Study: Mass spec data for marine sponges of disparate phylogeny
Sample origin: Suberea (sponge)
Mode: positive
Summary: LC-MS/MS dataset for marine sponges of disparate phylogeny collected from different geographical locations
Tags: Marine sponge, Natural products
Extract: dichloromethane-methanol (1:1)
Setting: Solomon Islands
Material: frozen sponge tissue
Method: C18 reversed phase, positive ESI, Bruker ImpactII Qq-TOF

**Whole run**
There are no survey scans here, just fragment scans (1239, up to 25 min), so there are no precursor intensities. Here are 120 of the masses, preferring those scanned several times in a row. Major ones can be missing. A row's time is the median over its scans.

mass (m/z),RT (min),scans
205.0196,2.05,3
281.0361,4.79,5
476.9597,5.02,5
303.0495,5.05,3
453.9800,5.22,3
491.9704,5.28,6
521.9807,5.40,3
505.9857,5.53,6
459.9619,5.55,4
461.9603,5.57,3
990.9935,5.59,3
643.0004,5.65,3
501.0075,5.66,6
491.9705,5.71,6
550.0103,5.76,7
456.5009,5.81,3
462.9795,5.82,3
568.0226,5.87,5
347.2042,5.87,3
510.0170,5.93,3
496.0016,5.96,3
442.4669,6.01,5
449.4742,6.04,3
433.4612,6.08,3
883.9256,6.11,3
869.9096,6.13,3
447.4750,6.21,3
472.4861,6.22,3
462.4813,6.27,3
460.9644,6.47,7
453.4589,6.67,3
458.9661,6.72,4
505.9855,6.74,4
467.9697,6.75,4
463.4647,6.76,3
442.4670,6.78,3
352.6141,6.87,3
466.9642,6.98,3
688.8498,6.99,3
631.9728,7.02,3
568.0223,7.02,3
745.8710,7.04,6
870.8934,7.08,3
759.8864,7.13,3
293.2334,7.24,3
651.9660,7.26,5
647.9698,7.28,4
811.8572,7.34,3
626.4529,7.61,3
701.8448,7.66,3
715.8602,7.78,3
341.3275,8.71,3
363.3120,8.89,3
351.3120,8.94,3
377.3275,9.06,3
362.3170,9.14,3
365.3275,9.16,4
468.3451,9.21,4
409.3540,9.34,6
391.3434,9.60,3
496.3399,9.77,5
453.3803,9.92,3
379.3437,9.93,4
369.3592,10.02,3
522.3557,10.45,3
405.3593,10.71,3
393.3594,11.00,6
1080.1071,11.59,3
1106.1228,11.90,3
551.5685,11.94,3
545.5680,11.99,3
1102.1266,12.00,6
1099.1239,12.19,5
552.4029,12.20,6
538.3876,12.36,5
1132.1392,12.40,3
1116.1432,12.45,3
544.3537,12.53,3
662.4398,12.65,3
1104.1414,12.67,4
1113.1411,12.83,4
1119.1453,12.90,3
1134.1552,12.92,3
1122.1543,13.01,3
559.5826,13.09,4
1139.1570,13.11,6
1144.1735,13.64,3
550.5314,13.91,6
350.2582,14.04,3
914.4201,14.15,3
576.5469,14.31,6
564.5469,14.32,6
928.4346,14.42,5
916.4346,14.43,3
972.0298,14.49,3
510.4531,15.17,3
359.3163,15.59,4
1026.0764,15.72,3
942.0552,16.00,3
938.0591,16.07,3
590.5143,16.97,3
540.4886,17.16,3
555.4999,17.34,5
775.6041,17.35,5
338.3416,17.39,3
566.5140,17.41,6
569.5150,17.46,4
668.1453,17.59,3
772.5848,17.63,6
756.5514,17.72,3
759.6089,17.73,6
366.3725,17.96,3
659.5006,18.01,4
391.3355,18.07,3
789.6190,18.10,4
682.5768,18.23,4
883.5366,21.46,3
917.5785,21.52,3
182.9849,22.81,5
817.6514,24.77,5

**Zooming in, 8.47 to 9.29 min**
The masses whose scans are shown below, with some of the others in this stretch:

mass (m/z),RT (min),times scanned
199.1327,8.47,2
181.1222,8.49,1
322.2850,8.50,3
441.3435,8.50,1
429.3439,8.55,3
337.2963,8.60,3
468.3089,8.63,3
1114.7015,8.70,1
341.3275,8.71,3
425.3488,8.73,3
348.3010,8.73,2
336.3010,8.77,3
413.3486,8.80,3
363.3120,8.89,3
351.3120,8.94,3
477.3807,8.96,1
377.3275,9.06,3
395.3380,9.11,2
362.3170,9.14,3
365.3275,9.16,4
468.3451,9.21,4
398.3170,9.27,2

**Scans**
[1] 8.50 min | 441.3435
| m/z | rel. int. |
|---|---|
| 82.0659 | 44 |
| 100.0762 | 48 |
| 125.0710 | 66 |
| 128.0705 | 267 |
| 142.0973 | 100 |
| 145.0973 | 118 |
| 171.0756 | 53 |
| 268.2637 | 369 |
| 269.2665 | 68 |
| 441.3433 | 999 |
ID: Formula candidates: C23H45N4O4+, score 0.63. Top candidate: [M+H]+ of C23H44N4O4. If C23H45N4O4+: assigned product ions: 268.2637 C17H34NO+, 145.0973 C6H13N2O2+, 142.0973 C6H12N3O+, 128.0705 C6H10NO2+, 125.0710 C6H9N2O+, 100.0762 C5H10NO+, 82.0659 C5H8N+.

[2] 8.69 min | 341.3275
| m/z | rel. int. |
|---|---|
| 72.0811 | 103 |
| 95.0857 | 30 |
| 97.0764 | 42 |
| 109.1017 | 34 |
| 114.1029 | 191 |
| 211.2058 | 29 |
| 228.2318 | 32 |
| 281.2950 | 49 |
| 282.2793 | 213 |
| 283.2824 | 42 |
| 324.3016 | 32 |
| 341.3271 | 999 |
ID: Ion C19H41N4O+, likely [M+H]+ of C19H40N4O; structure open. Likely class: Carboximidic acids and derivatives.
Structure candidates for C19H40N4O [M+H]+, most likely first:
  0.21 N-[4-(diaminomethylideneamino)butyl]tetradecanamide, CCCCCCCCCCCCCC(=O)NCCCCN=C(N)N
  0.79 something else
Assigned peaks:
  72.0811: C4H10N+
  95.0857: C7H11+
  97.0764: C5H9N2+
  109.1017: C8H13+
  114.1029: C5H12N3+
  211.2058: C14H27O+
  281.2950: C18H37N2+
  282.2793: C18H36NO+
  324.3016: C19H38N3O+
  341.3271: C19H41N4O+ (precursor)

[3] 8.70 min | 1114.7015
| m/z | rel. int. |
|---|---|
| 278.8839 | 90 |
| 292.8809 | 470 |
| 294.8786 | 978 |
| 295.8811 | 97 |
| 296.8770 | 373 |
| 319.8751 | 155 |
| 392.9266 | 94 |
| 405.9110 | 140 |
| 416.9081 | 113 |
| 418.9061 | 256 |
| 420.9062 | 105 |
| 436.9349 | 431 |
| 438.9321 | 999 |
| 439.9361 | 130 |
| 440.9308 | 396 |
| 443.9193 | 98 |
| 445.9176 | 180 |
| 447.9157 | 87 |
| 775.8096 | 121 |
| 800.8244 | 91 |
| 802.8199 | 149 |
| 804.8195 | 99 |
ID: No confident match or formula.

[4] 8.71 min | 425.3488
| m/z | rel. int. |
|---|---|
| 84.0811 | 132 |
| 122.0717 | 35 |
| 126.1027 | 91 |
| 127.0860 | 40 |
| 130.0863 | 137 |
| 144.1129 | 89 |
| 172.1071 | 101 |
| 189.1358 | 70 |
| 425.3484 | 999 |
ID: Ion C23H45N4O3+, likely [M+H]+ of C23H44N4O3; structure open.
Assigned peaks:
  84.0811: C5H10N+
  122.0717: C6H8N3+
  126.1027: C6H12N3+
  127.0860: C6H11N2O+
  130.0863: C6H12NO2+
  144.1129: C6H14N3O+
  189.1358: C7H17N4O2+
  425.3484: C23H45N4O3+ (precursor)

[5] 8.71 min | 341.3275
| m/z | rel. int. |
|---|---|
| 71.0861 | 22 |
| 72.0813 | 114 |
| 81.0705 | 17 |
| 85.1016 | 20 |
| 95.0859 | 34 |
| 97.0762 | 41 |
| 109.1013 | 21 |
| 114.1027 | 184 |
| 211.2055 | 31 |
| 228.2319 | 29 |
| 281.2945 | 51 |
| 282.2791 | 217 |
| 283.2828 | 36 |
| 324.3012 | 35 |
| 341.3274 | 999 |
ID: Ion C19H41N4O+, likely [M+H]+ of C19H40N4O; structure open.
Structure candidates for C19H40N4O [M+H]+, most likely first:
  0.21 N-[4-(diaminomethylideneamino)butyl]tetradecanamide, CCCCCCCCCCCCCC(=O)NCCCCN=C(N)N
  0.79 something else
Assigned peaks:
  71.0861: C5H11+
  72.0813: C4H10N+
  81.0705: C6H9+
  85.1016: C6H13+
  95.0859: C7H11+
  97.0762: C5H9N2+
  109.1013: C8H13+
  114.1027: C5H12N3+
  211.2055: C14H27O+
  282.2791: C18H36NO+
  324.3012: C19H38N3O+
  341.3274: C19H41N4O+ (precursor)

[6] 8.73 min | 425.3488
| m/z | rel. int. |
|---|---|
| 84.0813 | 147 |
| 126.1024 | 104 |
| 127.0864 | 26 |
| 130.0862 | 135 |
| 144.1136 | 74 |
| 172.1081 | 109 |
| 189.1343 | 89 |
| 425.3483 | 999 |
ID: Ion C23H45N4O3+, likely [M+H]+ of C23H44N4O3; structure open.
Assigned peaks:
  84.0813: C5H10N+
  126.1024: C6H12N3+
  127.0864: C6H11N2O+
  130.0862: C6H12NO2+
  144.1136: C6H14N3O+
  172.1081: C7H14N3O2+
  189.1343: C7H17N4O2+
  425.3483: C23H45N4O3+ (precursor)

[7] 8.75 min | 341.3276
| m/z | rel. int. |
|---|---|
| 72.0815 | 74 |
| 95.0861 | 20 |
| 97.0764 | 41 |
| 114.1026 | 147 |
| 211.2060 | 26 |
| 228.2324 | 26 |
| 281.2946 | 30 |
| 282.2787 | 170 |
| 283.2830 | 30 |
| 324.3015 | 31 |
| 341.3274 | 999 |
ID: Ion C19H41N4O+, likely [M+H]+ of C19H40N4O; structure open. Likely class: Carboximidic acids and derivatives.
Assigned peaks:
  72.0815: C4H10N+
  95.0861: C7H11+
  97.0764: C5H9N2+
  114.1026: C5H12N3+
  211.2060: C14H27O+
  228.2324: C14H30NO+
  324.3015: C19H38N3O+
  341.3274: C19H41N4O+ (precursor)

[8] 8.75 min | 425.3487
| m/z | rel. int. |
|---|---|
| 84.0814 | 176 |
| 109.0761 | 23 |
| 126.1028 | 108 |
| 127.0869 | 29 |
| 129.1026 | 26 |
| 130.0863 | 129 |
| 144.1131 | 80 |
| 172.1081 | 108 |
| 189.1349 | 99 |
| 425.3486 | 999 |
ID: Ion C23H45N4O3+, likely [M+H]+ of C23H44N4O3; structure open.
Assigned peaks:
  84.0814: C5H10N+
  109.0761: C6H9N2+
  126.1028: C6H12N3+
  127.0869: C6H11N2O+
  129.1026: C6H13N2O+
  130.0863: C6H12NO2+
  144.1131: C6H14N3O+
  172.1081: C7H14N3O2+
  189.1349: C7H17N4O2+
  425.3486: C23H45N4O3+ (precursor)

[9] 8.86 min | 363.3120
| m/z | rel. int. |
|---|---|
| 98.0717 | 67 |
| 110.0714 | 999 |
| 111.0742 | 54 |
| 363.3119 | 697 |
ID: Best ion formula, uncertain: C21H39N4O+.
Structure candidates for C21H38N4O [M+H]+, most likely first:
  0.12 CCCCCCC=CCCCCCCCC(=O)NCCc1cnc(N)[nH]1 (in silico)
  0.88 something else
Assigned peaks:
  98.0717: C4H8N3+
  110.0714: C5H8N3+
  363.3119: C21H39N4O+ (precursor)

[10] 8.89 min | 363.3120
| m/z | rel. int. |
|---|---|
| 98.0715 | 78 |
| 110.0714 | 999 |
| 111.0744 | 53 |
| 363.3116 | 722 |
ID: Best ion formula, uncertain: C21H39N4O+.
Structure candidates for C21H38N4O [M+H]+, most likely first:
  0.12 CCCCCCC=CCCCCCCCC(=O)NCCc1cnc(N)[nH]1 (in silico)
  0.88 something else
Assigned peaks:
  98.0715: C4H8N3+
  110.0714: C5H8N3+
  363.3116: C21H39N4O+ (precursor)

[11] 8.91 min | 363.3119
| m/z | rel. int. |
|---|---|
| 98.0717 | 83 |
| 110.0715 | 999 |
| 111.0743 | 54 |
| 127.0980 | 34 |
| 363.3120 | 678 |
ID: Best ion formula, uncertain: C21H39N4O+.
Structure candidates for C21H38N4O [M+H]+, most likely first:
  0.12 CCCCCCC=CCCCCCCCC(=O)NCCc1cnc(N)[nH]1 (in silico)
  0.88 something else
Assigned peaks:
  98.0717: C4H8N3+
  110.0715: C5H8N3+
  363.3120: C21H39N4O+ (precursor)

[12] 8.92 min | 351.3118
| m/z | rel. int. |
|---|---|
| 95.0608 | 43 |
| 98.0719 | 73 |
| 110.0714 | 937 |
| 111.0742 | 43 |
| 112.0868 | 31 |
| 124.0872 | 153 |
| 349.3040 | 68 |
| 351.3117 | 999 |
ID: Best ion formula, uncertain: C20H39N4O+.
Assigned peaks:
  95.0608: C5H7N2+
  98.0719: C4H8N3+
  110.0714: C5H8N3+
  124.0872: C6H10N3+
  351.3117: C20H39N4O+ (precursor)

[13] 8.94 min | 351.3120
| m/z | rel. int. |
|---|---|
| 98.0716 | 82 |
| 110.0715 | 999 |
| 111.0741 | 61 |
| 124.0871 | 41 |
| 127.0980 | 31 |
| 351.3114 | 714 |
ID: Best ion formula, uncertain: C20H39N4O+.
Assigned peaks:
  98.0716: C4H8N3+
  110.0715: C5H8N3+
  124.0871: C6H10N3+
  351.3114: C20H39N4O+ (precursor)

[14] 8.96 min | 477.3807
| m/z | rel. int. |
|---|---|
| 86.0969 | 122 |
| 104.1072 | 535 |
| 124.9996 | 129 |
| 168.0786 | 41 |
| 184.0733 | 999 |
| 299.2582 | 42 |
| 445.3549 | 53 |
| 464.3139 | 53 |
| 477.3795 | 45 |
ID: Fragments with one fitting formula: 104.1072 C5H14NO+, 86.0969 C5H12N+. Possible markers: 104.1072 (choline).

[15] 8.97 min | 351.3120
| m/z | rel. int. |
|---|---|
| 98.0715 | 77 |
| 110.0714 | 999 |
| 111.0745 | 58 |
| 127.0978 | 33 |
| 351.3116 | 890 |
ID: Best ion formula, uncertain: C20H39N4O+.
Assigned peaks:
  98.0715: C4H8N3+
  110.0714: C5H8N3+

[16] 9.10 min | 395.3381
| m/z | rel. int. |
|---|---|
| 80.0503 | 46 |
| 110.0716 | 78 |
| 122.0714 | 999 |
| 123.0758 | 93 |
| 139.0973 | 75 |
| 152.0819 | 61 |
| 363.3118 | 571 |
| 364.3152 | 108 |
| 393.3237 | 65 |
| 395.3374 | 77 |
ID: Best ion formula, uncertain: C22H43N4O2+. Another ion of the same compound would help confirm this.
Assigned peaks:
  80.0503: C5H6N+
  110.0716: C5H8N3+
  122.0714: C6H8N3+
  139.0973: C6H11N4+
  152.0819: C7H10N3O+
  363.3118: C21H39N4O+
  395.3374: C22H43N4O2+ (precursor)

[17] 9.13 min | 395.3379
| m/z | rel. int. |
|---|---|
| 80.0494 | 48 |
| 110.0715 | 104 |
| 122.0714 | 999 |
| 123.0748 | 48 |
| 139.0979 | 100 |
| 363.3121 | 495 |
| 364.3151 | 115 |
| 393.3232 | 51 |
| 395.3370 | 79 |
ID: Best ion formula, uncertain: C22H43N4O2+. Another ion of the same compound would help confirm this.
Assigned peaks:
  80.0494: C5H6N+
  110.0715: C5H8N3+
  122.0714: C6H8N3+
  139.0979: C6H11N4+
  363.3121: C21H39N4O+
  395.3370: C22H43N4O2+ (precursor)

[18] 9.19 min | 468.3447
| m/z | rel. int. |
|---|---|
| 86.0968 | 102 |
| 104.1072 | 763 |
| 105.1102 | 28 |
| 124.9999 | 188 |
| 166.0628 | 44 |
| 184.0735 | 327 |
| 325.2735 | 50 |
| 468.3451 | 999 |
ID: Likely the lipid LPC O-15:0 (C23H50NO6P, [M+H]+).
Assigned peaks:
  86.0968: C5H12N+
  104.1072: C5H14NO+
  124.9999: C2H6O4P+
  166.0628: C5H13NO3P+
  184.0735: C5H15NO4P+
  325.2735: C20H37O3+
  468.3451: C23H51NO6P+ (precursor)

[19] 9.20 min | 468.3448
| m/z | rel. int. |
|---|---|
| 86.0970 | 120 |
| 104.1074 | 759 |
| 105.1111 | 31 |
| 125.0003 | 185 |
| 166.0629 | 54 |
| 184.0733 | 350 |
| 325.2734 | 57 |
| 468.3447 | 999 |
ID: Likely the lipid LPC O-15:0 (C23H50NO6P, [M+H]+).
Assigned peaks:
  86.0970: C5H12N+
  104.1074: C5H14NO+
  125.0003: C2H6O4P+
  166.0629: C5H13NO3P+
  184.0733: C5H15NO4P+
  325.2734: C20H37O3+
  468.3447: C23H51NO6P+ (precursor)

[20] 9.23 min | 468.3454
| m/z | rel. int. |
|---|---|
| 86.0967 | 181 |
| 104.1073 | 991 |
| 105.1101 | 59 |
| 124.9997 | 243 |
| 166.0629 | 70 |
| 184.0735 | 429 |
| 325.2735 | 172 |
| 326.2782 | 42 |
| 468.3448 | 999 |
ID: Likely the lipid LPC O-15:0 (C23H50NO6P, [M+H]+).
Assigned peaks:
  86.0967: C5H12N+
  104.1073: C5H14NO+
  124.9997: C2H6O4P+
  166.0629: C5H13NO3P+
  184.0735: C5H15NO4P+
  325.2735: C20H37O3+
  468.3448: C23H51NO6P+ (precursor)

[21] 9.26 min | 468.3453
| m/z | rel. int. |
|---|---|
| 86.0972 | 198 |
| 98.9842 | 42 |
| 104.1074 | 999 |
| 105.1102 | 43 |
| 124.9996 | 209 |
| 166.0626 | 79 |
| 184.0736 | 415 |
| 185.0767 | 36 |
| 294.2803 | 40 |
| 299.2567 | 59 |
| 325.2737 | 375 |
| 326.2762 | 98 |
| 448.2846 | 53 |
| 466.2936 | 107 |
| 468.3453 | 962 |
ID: Likely the lipid LPC O-15:0 (C23H50NO6P, [M+H]+).
Assigned peaks:
  86.0972: C5H12N+
  98.9842: H4O4P+
  104.1074: C5H14NO+
  124.9996: C2H6O4P+
  166.0626: C5H13NO3P+
  184.0736: C5H15NO4P+
  325.2737: C20H37O3+
  468.3453: C23H51NO6P+ (precursor)

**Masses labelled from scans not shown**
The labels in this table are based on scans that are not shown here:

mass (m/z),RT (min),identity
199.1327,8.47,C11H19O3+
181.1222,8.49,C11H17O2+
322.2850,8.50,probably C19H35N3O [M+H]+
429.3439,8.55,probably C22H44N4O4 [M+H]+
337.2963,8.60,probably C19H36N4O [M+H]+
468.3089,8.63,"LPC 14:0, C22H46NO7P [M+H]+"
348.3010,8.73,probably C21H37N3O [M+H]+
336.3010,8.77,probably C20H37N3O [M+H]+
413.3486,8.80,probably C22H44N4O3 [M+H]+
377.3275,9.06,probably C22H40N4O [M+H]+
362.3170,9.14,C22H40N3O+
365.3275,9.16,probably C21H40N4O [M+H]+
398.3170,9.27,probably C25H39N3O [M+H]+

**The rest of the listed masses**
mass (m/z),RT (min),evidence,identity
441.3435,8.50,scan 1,unlabelled
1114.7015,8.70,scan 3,unlabelled
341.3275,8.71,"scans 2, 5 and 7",probably C19H40N4O [M+H]+
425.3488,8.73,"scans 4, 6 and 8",probably C23H44N4O3 [M+H]+
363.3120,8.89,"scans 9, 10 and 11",tentatively C21H39N4O+
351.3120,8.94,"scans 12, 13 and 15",tentatively C20H39N4O+
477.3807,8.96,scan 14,unlabelled
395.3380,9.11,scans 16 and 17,tentatively C22H43N4O2+
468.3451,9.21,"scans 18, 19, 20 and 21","likely LPC O-15:0, C23H50NO6P [M+H]+"